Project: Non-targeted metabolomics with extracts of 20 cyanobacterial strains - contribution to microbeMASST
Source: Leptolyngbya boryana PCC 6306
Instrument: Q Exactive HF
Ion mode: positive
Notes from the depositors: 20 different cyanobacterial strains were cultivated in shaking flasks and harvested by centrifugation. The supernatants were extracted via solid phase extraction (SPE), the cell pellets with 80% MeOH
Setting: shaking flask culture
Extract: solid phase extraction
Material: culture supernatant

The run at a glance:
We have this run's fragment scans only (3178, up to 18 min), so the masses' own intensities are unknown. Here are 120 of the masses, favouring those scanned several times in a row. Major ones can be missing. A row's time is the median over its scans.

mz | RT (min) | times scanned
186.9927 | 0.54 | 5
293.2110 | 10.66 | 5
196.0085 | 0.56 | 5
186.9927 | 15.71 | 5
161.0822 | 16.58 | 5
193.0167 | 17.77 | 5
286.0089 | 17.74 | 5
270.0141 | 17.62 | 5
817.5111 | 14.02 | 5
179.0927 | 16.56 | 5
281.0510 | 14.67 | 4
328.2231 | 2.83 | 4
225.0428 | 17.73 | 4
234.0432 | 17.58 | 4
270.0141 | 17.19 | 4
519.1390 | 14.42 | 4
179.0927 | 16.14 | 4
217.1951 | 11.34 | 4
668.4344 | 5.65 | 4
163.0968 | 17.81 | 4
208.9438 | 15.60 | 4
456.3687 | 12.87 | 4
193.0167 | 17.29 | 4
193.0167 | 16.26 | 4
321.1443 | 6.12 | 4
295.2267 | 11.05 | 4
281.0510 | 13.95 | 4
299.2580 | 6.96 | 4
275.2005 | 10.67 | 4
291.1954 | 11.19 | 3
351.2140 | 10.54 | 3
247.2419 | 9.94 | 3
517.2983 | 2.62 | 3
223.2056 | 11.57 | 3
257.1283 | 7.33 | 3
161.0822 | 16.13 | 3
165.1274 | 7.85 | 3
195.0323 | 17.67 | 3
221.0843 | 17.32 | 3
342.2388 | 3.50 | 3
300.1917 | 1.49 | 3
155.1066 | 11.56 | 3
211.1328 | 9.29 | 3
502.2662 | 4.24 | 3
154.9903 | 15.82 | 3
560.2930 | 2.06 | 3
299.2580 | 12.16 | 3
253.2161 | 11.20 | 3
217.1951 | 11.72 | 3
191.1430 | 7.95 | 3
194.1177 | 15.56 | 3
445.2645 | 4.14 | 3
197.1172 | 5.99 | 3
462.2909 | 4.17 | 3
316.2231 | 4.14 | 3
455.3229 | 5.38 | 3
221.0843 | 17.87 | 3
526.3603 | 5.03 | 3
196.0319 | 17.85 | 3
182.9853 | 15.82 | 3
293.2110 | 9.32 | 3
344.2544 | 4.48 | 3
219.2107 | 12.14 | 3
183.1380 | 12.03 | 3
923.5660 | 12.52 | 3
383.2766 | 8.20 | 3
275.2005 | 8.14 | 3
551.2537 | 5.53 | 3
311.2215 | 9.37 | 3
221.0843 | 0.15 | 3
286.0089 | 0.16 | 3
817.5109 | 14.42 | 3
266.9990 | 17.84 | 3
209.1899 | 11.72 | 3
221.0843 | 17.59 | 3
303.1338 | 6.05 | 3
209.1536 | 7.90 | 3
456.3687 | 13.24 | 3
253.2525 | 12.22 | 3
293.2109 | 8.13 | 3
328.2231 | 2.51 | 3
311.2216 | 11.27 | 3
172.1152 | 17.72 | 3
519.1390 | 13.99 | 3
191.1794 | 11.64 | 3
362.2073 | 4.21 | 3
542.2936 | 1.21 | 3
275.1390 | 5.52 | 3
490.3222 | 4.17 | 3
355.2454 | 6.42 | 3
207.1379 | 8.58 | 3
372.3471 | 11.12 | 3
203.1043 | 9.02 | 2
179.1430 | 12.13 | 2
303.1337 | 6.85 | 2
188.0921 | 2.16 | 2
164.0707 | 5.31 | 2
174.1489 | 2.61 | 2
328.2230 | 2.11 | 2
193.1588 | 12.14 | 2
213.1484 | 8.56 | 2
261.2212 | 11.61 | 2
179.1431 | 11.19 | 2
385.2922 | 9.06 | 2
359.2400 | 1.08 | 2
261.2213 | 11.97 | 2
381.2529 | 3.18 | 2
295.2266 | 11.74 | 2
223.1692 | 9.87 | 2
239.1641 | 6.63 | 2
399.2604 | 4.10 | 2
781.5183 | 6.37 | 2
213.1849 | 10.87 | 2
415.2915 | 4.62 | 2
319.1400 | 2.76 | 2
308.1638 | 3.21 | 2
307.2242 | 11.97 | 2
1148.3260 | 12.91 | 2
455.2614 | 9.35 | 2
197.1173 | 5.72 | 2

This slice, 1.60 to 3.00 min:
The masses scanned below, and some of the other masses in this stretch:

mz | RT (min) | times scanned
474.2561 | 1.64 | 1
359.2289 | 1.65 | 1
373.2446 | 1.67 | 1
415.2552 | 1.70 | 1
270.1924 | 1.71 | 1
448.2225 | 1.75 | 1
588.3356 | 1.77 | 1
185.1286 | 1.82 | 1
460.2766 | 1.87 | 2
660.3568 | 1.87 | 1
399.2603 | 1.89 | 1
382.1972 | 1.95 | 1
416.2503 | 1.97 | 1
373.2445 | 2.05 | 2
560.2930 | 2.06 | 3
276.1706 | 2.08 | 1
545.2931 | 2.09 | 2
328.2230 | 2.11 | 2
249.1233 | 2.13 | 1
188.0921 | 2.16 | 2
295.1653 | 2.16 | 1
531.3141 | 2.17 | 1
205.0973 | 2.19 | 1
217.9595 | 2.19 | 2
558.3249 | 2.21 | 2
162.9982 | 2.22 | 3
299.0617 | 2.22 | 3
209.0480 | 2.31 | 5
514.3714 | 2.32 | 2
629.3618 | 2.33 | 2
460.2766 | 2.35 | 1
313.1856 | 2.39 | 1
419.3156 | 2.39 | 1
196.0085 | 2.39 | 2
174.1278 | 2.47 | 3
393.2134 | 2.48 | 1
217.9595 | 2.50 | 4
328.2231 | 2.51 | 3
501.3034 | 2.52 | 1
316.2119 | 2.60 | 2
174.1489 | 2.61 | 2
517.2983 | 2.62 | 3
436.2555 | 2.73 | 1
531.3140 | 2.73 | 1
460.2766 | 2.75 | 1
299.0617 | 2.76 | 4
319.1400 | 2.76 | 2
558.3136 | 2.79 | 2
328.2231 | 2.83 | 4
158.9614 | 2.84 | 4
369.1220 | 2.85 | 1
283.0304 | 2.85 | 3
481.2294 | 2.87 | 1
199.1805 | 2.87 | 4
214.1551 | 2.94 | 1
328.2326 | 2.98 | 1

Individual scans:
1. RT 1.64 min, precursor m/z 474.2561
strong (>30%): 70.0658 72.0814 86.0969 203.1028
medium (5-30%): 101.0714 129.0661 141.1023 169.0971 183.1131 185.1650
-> Likely formula C20H35N5O8 ([M+H]+, ion C20H36N5O8+).
Peak assignments:
- m/z 70.0658 C4H8N+
- m/z 72.0814 C4H10N+
- m/z 86.0969 C5H12N+
- m/z 101.0714 C4H9N2O+
- m/z 129.0661 C5H9N2O2+
- m/z 141.1023 C7H13N2O+
- m/z 169.0971 C8H13N2O2+
- m/z 183.1131 C9H15N2O2+
- m/z 185.1650 C10H21N2O+
- m/z 203.1028 C8H15N2O4+

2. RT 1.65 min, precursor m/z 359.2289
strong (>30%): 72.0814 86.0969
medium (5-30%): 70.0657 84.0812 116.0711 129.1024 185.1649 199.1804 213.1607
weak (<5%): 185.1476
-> Likely formula C16H30N4O5 ([M+H]+, ion C16H31N4O5+). Likely class: Polypeptides.
Peak assignments:
- m/z 70.0657 C4H8N+
- m/z 72.0814 C4H10N+
- m/z 84.0812 C5H10N+
- m/z 86.0969 C5H12N+
- m/z 116.0711 C5H10NO2+
- m/z 129.1024 C6H13N2O+
- m/z 185.1649 C10H21N2O+
- m/z 199.1804 C11H23N2O+
- m/z 213.1607 C11H21N2O2+

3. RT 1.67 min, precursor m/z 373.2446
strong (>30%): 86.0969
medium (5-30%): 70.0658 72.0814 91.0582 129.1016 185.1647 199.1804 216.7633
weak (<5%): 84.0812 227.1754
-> Likely formula C17H32N4O5 ([M+H]+, ion C17H33N4O5+). Likely class: Polypeptides.
Candidates for C17H32N4O5 [M+H]+, with the chance of each:
- 0.15 CCC(C)C(NC(=O)C(N)C(C)C)C(=O)NC(C)C(=O)NC(C)C(=O)O (in silico)
- 0.85 other
Peak assignments:
- m/z 70.0658 C4H8N+
- m/z 72.0814 C4H10N+
- m/z 84.0812 C5H10N+
- m/z 86.0969 C5H12N+
- m/z 129.1016 C6H13N2O+
- m/z 185.1647 C10H21N2O+
- m/z 199.1804 C11H23N2O+
- m/z 227.1754 C12H23N2O2+

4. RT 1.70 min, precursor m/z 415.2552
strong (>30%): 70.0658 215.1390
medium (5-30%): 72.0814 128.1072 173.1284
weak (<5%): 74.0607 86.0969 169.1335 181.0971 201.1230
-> Likely formula C19H34N4O6 ([M+H]+, ion C19H35N4O6+).
Candidates for C19H34N4O6 [M+H]+, with the chance of each:
- 0.08 CCC(C)C(NC(=O)C(N)CO)C(=O)N1CCCC1C(=O)NC(C(=O)O)C(C)C (in silico)
- 0.04 CC(C)CC(NC(=O)C(N)CO)C(=O)N1CCCC1C(=O)NC(C(=O)O)C(C)C (in silico)
- 0.88 other
Peak assignments:
- m/z 70.0658 C4H8N+
- m/z 72.0814 C4H10N+
- m/z 128.1072 C7H14NO+
- m/z 173.1284 C8H17N2O2+
- m/z 215.1390 C10H19N2O3+

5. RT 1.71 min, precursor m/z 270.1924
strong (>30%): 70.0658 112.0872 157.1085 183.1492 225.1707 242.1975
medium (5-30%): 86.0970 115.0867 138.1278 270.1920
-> Likely formula C12H23N5O2 ([M+H]+, ion C12H24N5O2+).
Candidates for C12H23N5O2 [M+H]+, with the chance of each:
- 0.52 cyclo(L-Leu-Arg), CC(C)CC1NC(=O)C(CCCNC(=N)N)NC1=O
- 0.05 CCC(C)C1NC(=O)C(CCCNC(=N)N)NC1=O (in silico)
- 0.43 other
Peak assignments:
- m/z 70.0658 C4H8N+
- m/z 86.0970 C5H12N+
- m/z 112.0872 C5H10N3+
- m/z 115.0867 C5H11N2O+
- m/z 138.1278 C9H16N+
- m/z 157.1085 C6H13N4O+
- m/z 183.1492 C10H19N2O+ loss of C2H5N3O
- m/z 225.1707 C11H21N4O+ loss of CH3NO
- m/z 242.1975 C11H24N5O+ loss of CO
- m/z 270.1920 C12H24N5O2+ (precursor)

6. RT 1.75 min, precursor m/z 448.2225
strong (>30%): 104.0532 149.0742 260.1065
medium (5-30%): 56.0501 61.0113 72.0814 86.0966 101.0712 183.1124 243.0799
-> Ion formula probably C18H34N5O6S+.
Peak assignments:
- m/z 56.0501 C3H6N+
- m/z 61.0113 C2H5S+
- m/z 72.0814 C4H10N+
- m/z 86.0966 C5H12N+
- m/z 101.0712 C4H9N2O+
- m/z 104.0532 C4H10NS+
- m/z 149.0742 C5H13N2OS+
- m/z 243.0799 C10H15N2O3S+
- m/z 260.1065 C10H18N3O3S+

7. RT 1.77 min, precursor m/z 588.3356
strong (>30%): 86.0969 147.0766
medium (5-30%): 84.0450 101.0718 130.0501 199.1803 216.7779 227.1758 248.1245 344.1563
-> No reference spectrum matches. Formula: undetermined. Fragments with one fitting formula: 147.0766 C5H11N2O3+, 130.0501 C5H8NO3+, 86.0969 C5H12N+, 84.0450 C4H6NO+.

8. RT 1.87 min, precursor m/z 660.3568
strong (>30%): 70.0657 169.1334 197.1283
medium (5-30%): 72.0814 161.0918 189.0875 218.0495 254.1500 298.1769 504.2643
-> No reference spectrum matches. Formula: undetermined. Fragments with one fitting formula: 72.0814 C4H10N+, 70.0657 C4H8N+.

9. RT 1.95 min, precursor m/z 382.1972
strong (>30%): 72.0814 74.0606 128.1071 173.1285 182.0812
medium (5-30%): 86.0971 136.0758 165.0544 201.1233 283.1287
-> Tentatively Val-Thr-Tyr, CC(C)C(N)C(=O)NC(C(=O)NC(Cc1ccc(O)cc1)C(=O)O)C(C)O or a related isomer (C18H27N3O6, [M+H]+). Likely class: Polypeptides.
Peak assignments:
- m/z 72.0814 C4H10N+
- m/z 74.0606 C3H8NO+
- m/z 86.0971 C5H12N+
- m/z 128.1071 C7H14NO+
- m/z 136.0758 C8H10NO+
- m/z 165.0544 C9H9O3+
- m/z 173.1285 C8H17N2O2+
- m/z 182.0812 C9H12NO3+
- m/z 201.1233 C9H17N2O3+
- m/z 283.1287 C13H19N2O5+ loss of C5H9NO

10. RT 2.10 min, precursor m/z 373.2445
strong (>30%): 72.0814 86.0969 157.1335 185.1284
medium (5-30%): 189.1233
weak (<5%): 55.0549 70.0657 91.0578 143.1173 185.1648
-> Tentatively CCC(C)C(NC(=O)C(C)NC(=O)C(N)C(C)C)C(=O)NC(C)C(=O)O or a related isomer (C17H32N4O5, [M+H]+). Likely class: Polypeptides.
Peak assignments:
- m/z 72.0814 C4H10N+
- m/z 86.0969 C5H12N+
- m/z 157.1335 C8H17N2O+
- m/z 185.1284 C9H17N2O2+
- m/z 189.1233 C8H17N2O3+

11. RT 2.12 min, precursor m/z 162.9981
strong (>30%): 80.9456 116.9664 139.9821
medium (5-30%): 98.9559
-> Reads as inorganic or metal-containing ion.

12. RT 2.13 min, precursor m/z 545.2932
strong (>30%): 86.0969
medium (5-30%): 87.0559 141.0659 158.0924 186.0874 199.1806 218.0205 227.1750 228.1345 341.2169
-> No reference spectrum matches. Candidate ion formulas, none certain: C23H41N6O9+ 0.14. Fragments with one fitting formula: 158.0924 C6H12N3O2+, 141.0659 C6H9N2O2+, 87.0559 C3H7N2O+, 86.0969 C5H12N+.

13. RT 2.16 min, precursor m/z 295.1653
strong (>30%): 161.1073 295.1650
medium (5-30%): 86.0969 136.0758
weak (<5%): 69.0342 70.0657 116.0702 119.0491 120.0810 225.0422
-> Likely formula C15H22N2O4 ([M+H]+, ion C15H23N2O4+).
Candidates for C15H22N2O4 [M+H]+, with the chance of each:
- 0.16 Cc1cc2nc(C)n(CC(O)C(O)C(O)CO)c2cc1C (in silico)
- 0.84 other
Peak assignments:
- m/z 70.0657 C4H8N+
- m/z 86.0969 C5H12N+
- m/z 116.0702 C5H10NO2+
- m/z 119.0491 C8H7O+
- m/z 136.0758 C8H10NO+
- m/z 161.1073 C10H13N2+
- m/z 295.1650 C15H23N2O4+ (precursor)

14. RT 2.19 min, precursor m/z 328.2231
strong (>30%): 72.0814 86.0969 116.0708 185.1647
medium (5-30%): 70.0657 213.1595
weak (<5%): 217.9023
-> Likely formula C16H29N3O4 ([M+H]+, ion C16H30N3O4+). Likely class: Carboxylic acids and derivatives.
Candidates for C16H29N3O4 [M+H]+, with the chance of each:
- 0.10 Ile-Val-Pro, CCC(C)C(N)C(=O)NC(C(=O)N1CCCC1C(=O)O)C(C)C
- 0.08 Val-Ile-Pro, CCC(C)C(NC(=O)C(N)C(C)C)C(=O)N1CCCC1C(=O)O
- 0.06 Leu-Val-Pro, CC(C)CC(N)C(=O)NC(C(=O)N1CCCC1C(=O)O)C(C)C
- 0.04 Val-Leu-Pro, CC(C)CC(NC(=O)C(N)C(C)C)C(=O)N1CCCC1C(=O)O
- 0.72 other
Peak assignments:
- m/z 70.0657 C4H8N+
- m/z 72.0814 C4H10N+
- m/z 86.0969 C5H12N+
- m/z 116.0708 C5H10NO2+
- m/z 185.1647 C10H21N2O+
- m/z 213.1595 C11H21N2O2+

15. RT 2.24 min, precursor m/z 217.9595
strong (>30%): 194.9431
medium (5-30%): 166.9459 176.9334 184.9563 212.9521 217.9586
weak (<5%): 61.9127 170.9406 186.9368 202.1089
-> Reads as inorganic or metal-containing ion.

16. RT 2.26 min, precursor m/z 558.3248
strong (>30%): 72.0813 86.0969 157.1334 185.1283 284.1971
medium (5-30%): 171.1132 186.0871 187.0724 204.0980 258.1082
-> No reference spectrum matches. Formula: undetermined. Fragments with one fitting formula: 171.1132 C8H15N2O2+, 86.0969 C5H12N+, 72.0813 C4H10N+.

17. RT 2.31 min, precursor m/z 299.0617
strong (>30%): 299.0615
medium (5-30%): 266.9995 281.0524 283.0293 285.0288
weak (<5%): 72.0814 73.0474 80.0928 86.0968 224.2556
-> Reads as metal adduct ion.

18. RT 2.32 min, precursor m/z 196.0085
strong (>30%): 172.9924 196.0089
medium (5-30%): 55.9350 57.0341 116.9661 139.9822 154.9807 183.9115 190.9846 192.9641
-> Reads as inorganic or metal-containing ion.

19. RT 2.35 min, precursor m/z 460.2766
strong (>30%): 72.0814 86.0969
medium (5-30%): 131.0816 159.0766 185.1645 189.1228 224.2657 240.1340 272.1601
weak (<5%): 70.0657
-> Ion formula probably C20H38N5O7+.
Peak assignments:
- m/z 70.0657 C4H8N+
- m/z 72.0814 C4H10N+
- m/z 86.0969 C5H12N+
- m/z 131.0816 C5H11N2O2+
- m/z 159.0766 C6H11N2O3+
- m/z 185.1645 C10H21N2O+
- m/z 240.1340 C11H18N3O3+

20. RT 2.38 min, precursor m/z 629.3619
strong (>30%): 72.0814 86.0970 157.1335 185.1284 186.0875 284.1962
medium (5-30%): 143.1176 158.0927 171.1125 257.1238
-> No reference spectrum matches. Formula: undetermined. Fragments with one fitting formula: 158.0927 C6H12N3O2+, 86.0970 C5H12N+, 72.0814 C4H10N+.

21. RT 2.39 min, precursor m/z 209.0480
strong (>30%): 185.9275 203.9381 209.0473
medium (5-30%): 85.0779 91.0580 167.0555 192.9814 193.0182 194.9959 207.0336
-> Reads as inorganic or metal-containing ion. This scan alone may not settle the call.

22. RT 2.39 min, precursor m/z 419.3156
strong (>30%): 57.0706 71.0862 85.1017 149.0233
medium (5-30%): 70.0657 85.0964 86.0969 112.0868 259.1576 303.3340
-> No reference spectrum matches. Formula: undetermined. Fragments with one fitting formula: 149.0233 C8H5O3+, 86.0969 C5H12N+, 85.1017 C6H13+, 71.0862 C5H11+, 70.0657 C4H8N+.

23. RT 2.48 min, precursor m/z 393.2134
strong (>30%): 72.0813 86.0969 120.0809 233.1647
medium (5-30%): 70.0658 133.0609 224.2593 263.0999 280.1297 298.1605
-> Tentatively Leu-Phe-Asn, CC(C)CC(N)C(=O)NC(Cc1ccccc1)C(=O)NC(CC(N)=O)C(=O)O or a related isomer (C19H28N4O5, [M+H]+). Likely class: Polypeptides.
Candidates for C19H28N4O5 [M+H]+, with the chance of each:
- 0.07 Leu-Phe-Asn, CC(C)CC(N)C(=O)NC(Cc1ccccc1)C(=O)NC(CC(N)=O)C(=O)O
- 0.04 Ile-Phe-Asn, CCC(C)C(N)C(=O)NC(Cc1ccccc1)C(=O)NC(CC(N)=O)C(=O)O
- 0.89 other
Peak assignments:
- m/z 70.0658 C4H8N+
- m/z 72.0813 C4H10N+
- m/z 86.0969 C5H12N+
- m/z 120.0809 C8H10N+
- m/z 133.0609 C4H9N2O3+
- m/z 233.1647 C14H21N2O+
- m/z 280.1297 C13H18N3O4+

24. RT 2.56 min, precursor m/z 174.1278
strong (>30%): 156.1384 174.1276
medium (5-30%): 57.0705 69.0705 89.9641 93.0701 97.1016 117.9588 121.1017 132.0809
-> Ion formula C12H16N+; adduct and structure open.

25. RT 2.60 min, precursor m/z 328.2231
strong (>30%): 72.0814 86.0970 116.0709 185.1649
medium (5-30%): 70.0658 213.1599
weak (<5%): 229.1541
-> Likely formula C16H29N3O4 ([M+H]+, ion C16H30N3O4+). Likely class: Carboxylic acids and derivatives.
Candidates for C16H29N3O4 [M+H]+, with the chance of each:
- 0.10 Ile-Val-Pro, CCC(C)C(N)C(=O)NC(C(=O)N1CCCC1C(=O)O)C(C)C
- 0.08 Val-Ile-Pro, CCC(C)C(NC(=O)C(N)C(C)C)C(=O)N1CCCC1C(=O)O
- 0.06 Leu-Val-Pro, CC(C)CC(N)C(=O)NC(C(=O)N1CCCC1C(=O)O)C(C)C
- 0.04 Val-Leu-Pro, CC(C)CC(NC(=O)C(N)C(C)C)C(=O)N1CCCC1C(=O)O
- 0.72 other
Peak assignments:
- m/z 70.0658 C4H8N+
- m/z 72.0814 C4H10N+
- m/z 86.0970 C5H12N+
- m/z 116.0709 C5H10NO2+
- m/z 185.1649 C10H21N2O+
- m/z 213.1599 C11H21N2O2+

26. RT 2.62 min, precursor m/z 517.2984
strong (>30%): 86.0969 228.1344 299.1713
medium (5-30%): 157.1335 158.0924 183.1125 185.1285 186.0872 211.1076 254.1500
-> Tentatively CCC(C)C(NC(=O)C(N)CC(C)C)C(=O)NC(CC(N)=O)C(=O)NC(C)C(=O)NC(CO)C(=O)O or a related isomer (C22H40N6O8, [M+H]+). Likely class: Carboxylic acids and derivatives.
Peak assignments:
- m/z 86.0969 C5H12N+
- m/z 157.1335 C8H17N2O+
- m/z 158.0924 C6H12N3O2+
- m/z 183.1125 C9H15N2O2+
- m/z 185.1285 C9H17N2O2+
- m/z 186.0872 C7H12N3O3+
- m/z 211.1076 C10H15N2O3+
- m/z 228.1344 C10H18N3O3+
- m/z 254.1500 C12H20N3O3+

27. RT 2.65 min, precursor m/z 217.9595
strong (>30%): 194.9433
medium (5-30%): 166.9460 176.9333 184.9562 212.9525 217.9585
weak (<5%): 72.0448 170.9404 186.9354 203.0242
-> Reads as inorganic or metal-containing ion.

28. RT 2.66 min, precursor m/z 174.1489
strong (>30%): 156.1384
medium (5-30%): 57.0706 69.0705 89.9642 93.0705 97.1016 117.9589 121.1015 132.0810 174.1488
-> [M+H]+ of C9H19NO2; best candidate, uncertain: 9-aminononanoic acid, NCCCCCCCCC(=O)O.
Candidates for C9H19NO2 [M+H]+, with the chance of each:
- 0.63 9-aminononanoic acid, NCCCCCCCCC(=O)O
- 0.37 other
Peak assignments:
- m/z 57.0706 C4H9+
- m/z 69.0705 C5H9+
- m/z 93.0705 C7H9+
- m/z 97.1016 C7H13+ loss of C2H7NO2
- m/z 121.1015 C9H13+ loss of 2 H2O + NH3
- m/z 156.1384 C9H18NO+ loss of H2O
- m/z 174.1488 C9H20NO2+ (precursor)

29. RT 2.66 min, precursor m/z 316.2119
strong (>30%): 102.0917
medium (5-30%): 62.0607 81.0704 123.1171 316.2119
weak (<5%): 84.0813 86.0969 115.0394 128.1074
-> Likely formula C16H29NO5 ([M+H]+, ion C16H30NO5+). Likely class: Fatty Acyls.
Candidates for C16H29NO5 [M+H]+, with the chance of each:
- 0.11 COC(=O)CCC(=O)OCCN1C(C)(C)CC(O)CC1(C)C
- 0.03 CC1(C)CC(OC(=O)CCCC(=O)O)CC(C)(C)N1CCO (in silico)
- 0.03 COC(=O)CCC(=O)OC1CC(C)(C)N(CCO)C(C)(C)C1 (in silico)
- 0.83 other
Peak assignments:
- m/z 62.0607 C2H8NO+
- m/z 81.0704 C6H9+
- m/z 84.0813 C5H10N+
- m/z 102.0917 C5H12NO+
- m/z 115.0394 C5H7O3+
- m/z 123.1171 C9H15+
- m/z 316.2119 C16H30NO5+ (precursor)

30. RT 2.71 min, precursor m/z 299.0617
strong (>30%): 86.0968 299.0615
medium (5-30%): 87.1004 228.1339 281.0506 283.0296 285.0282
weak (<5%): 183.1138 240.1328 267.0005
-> Reads as metal adduct ion.

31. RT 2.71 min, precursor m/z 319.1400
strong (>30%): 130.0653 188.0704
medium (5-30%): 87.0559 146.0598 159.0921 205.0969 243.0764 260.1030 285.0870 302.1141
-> Likely Asn-Trp, NC(=O)CC(N)C(=O)NC(Cc1c[nH]c2ccccc12)C(=O)O or a close isomer (C15H18N4O4, [M+H]+). Likely class: Carboxylic acids and derivatives.
Peak assignments:
- m/z 87.0559 C3H7N2O+
- m/z 130.0653 C9H8N+
- m/z 146.0598 C9H8NO+
- m/z 159.0921 C10H11N2+
- m/z 188.0704 C11H10NO2+
- m/z 205.0969 C11H13N2O2+
- m/z 243.0764 C13H11N2O3+ loss of C2H8N2O
- m/z 260.1030 C13H14N3O3+ loss of C2H5NO
- m/z 302.1141 C15H16N3O4+ loss of NH3

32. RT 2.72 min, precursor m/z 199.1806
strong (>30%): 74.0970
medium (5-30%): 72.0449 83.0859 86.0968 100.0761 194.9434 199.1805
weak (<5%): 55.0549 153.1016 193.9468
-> Likely formula C11H22N2O ([M+H]+, ion C11H23N2O+). Likely class: Organic carbonic acids and derivatives.
Candidates for C11H22N2O [M+H]+, with the chance of each:
- 0.20 3-cyclohexyl-1,1-diethylurea, CCN(CC)C(=O)NC1CCCCC1
- 0.80 other
Peak assignments:
- m/z 55.0549 C4H7+
- m/z 72.0449 C3H6NO+
- m/z 74.0970 C4H12N+
- m/z 83.0859 C6H11+
- m/z 86.0968 C5H12N+
- m/z 100.0761 C5H10NO+ loss of C6H13N
- m/z 199.1805 C11H23N2O+ (precursor)

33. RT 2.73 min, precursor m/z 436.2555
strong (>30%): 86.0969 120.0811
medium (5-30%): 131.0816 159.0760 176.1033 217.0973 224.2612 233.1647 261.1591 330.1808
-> Ion formula probably C21H34N5O5+.
Peak assignments:
- m/z 86.0969 C5H12N+
- m/z 120.0811 C8H10N+
- m/z 131.0816 C5H11N2O2+
- m/z 159.0760 C6H11N2O3+
- m/z 176.1033 C6H14N3O3+
- m/z 217.0973 C12H13N2O2+
- m/z 233.1647 C14H21N2O+
- m/z 261.1591 C13H19N5O+•

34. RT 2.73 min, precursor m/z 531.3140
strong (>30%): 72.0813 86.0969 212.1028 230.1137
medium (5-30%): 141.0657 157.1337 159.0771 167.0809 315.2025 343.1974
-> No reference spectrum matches. Formula: undetermined. Fragments with one fitting formula: 159.0771 C6H11N2O3+, 157.1337 C8H17N2O+, 86.0969 C5H12N+, 72.0813 C4H10N+.

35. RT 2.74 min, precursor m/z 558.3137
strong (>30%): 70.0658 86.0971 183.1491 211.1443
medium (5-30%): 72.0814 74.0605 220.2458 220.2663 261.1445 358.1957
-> Likely formula C25H43N5O9 ([M+H]+, ion C25H44N5O9+). Likely class: Polypeptides.
Peak assignments:
- m/z 70.0658 C4H8N+
- m/z 72.0814 C4H10N+
- m/z 74.0605 C3H8NO+
- m/z 86.0971 C5H12N+
- m/z 183.1491 C10H19N2O+
- m/z 211.1443 C11H19N2O2+
- m/z 261.1445 C11H21N2O5+

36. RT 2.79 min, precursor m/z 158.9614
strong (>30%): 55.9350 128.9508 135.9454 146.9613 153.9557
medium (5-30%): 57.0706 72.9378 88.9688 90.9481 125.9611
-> Reads as salt cluster ion.

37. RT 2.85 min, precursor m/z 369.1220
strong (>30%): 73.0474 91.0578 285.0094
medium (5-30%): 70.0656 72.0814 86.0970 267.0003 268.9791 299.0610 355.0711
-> Reads as siloxane background ion.

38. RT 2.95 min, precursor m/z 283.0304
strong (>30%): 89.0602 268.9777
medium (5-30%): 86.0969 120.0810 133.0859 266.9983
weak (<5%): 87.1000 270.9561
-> Reads as inorganic or metal-containing ion. This scan alone may not settle the call.

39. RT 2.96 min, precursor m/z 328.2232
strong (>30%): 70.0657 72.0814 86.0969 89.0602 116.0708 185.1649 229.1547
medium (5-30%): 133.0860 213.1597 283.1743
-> Likely formula C16H29N3O4 ([M+H]+, ion C16H30N3O4+).
Candidates for C16H29N3O4 [M+H]+, with the chance of each:
- 0.14 Ile-Val-Pro, CCC(C)C(N)C(=O)NC(C(=O)N1CCCC1C(=O)O)C(C)C
- 0.06 Leu-Val-Pro, CC(C)CC(N)C(=O)NC(C(=O)N1CCCC1C(=O)O)C(C)C
- 0.06 Val-Ile-Pro, CCC(C)C(NC(=O)C(N)C(C)C)C(=O)N1CCCC1C(=O)O
- 0.74 other
Peak assignments:
- m/z 70.0657 C4H8N+
- m/z 72.0814 C4H10N+
- m/z 86.0969 C5H12N+
- m/z 116.0708 C5H10NO2+
- m/z 185.1649 C10H21N2O+
- m/z 213.1597 C11H21N2O2+
- m/z 229.1547 C11H21N2O3+ loss of C5H9NO

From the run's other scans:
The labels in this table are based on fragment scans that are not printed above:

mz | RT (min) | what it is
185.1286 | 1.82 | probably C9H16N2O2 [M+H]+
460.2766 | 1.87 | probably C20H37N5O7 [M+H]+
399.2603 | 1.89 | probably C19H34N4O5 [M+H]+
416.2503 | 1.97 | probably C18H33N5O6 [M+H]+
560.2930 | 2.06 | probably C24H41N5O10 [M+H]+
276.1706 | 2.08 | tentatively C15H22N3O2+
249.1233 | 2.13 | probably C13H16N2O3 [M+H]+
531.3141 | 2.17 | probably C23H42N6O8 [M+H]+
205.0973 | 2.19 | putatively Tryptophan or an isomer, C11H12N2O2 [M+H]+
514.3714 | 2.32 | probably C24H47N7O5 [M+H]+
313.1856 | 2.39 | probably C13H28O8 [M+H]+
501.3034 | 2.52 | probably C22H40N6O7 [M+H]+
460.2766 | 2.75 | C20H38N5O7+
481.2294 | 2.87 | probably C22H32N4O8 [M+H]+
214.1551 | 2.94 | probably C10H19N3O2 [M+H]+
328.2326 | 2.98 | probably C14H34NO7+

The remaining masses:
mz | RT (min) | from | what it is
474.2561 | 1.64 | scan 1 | probably C20H35N5O8 [M+H]+
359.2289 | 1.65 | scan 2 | probably C16H30N4O5 [M+H]+
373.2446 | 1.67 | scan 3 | probably C17H32N4O5 [M+H]+
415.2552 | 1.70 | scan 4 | probably C19H34N4O6 [M+H]+
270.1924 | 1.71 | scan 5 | probably C12H23N5O2 [M+H]+
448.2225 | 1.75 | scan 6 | tentatively C18H34N5O6S+
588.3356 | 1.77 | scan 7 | no label
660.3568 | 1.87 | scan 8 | no label
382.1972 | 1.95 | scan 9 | tentatively Val-Thr-Tyr or an isomer, C18H27N3O6 [M+H]+
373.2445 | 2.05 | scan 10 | tentatively CCC(C)C(NC(=O)C(C)NC(=O)C(N)C(C)C)C(=O)NC(C)C(=O)O or an isomer, C17H32N4O5 [M+H]+
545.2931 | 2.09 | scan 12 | no label
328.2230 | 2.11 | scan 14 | probably C16H29N3O4 [M+H]+
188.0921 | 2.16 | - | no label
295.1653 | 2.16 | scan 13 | probably C15H22N2O4 [M+H]+
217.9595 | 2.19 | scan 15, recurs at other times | probably an inorganic or metal-containing ion (perhaps background, or a peak's tail)
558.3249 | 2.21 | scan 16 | no label
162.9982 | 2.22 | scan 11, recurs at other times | probably an inorganic or metal-containing ion (perhaps background, or a peak's tail)
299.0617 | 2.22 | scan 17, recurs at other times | probably a metal adduct ion (perhaps background, or a peak's tail)
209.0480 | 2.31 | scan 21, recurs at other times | probably an inorganic or metal-containing ion (perhaps background, or a peak's tail)
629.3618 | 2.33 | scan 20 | no label
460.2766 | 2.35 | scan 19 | tentatively C20H38N5O7+
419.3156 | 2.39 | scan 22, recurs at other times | no label (perhaps background, or a peak's tail)
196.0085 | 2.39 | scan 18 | probably an inorganic or metal-containing ion
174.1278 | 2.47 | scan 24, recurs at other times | probably C12H16N+ (perhaps background, or a peak's tail)
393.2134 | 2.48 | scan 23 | tentatively Leu-Phe-Asn or an isomer, C19H28N4O5 [M+H]+
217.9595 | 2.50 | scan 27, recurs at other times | probably an inorganic or metal-containing ion (perhaps background, or a peak's tail)
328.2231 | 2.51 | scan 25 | probably C16H29N3O4 [M+H]+
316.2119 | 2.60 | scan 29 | probably C16H29NO5 [M+H]+
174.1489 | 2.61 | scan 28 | tentatively 9-aminononanoic acid, C9H19NO2 [M+H]+
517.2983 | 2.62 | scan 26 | tentatively CCC(C)C(NC(=O)C(N)CC(C)C)C(=O)NC(CC(N)=O)C(=O)NC(C)C(=O)NC(CO)C(=O)O or an isomer, C22H40N6O8 [M+H]+
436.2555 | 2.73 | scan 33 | tentatively C21H34N5O5+
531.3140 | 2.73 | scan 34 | no label
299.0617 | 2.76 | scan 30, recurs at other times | probably a metal adduct ion (perhaps background, or a peak's tail)
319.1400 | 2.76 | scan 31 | likely Asn-Trp or an isomer, C15H18N4O4 [M+H]+
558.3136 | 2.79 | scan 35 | probably C25H43N5O9 [M+H]+
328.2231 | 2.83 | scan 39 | probably C16H29N3O4 [M+H]+
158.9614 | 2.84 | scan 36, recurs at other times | probably a salt cluster ion (perhaps background, or a peak's tail)
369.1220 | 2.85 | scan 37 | probably a siloxane background ion
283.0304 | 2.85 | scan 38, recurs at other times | probably an inorganic or metal-containing ion (perhaps background, or a peak's tail)
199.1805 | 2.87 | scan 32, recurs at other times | probably C11H22N2O [M+H]+ (perhaps background, or a peak's tail)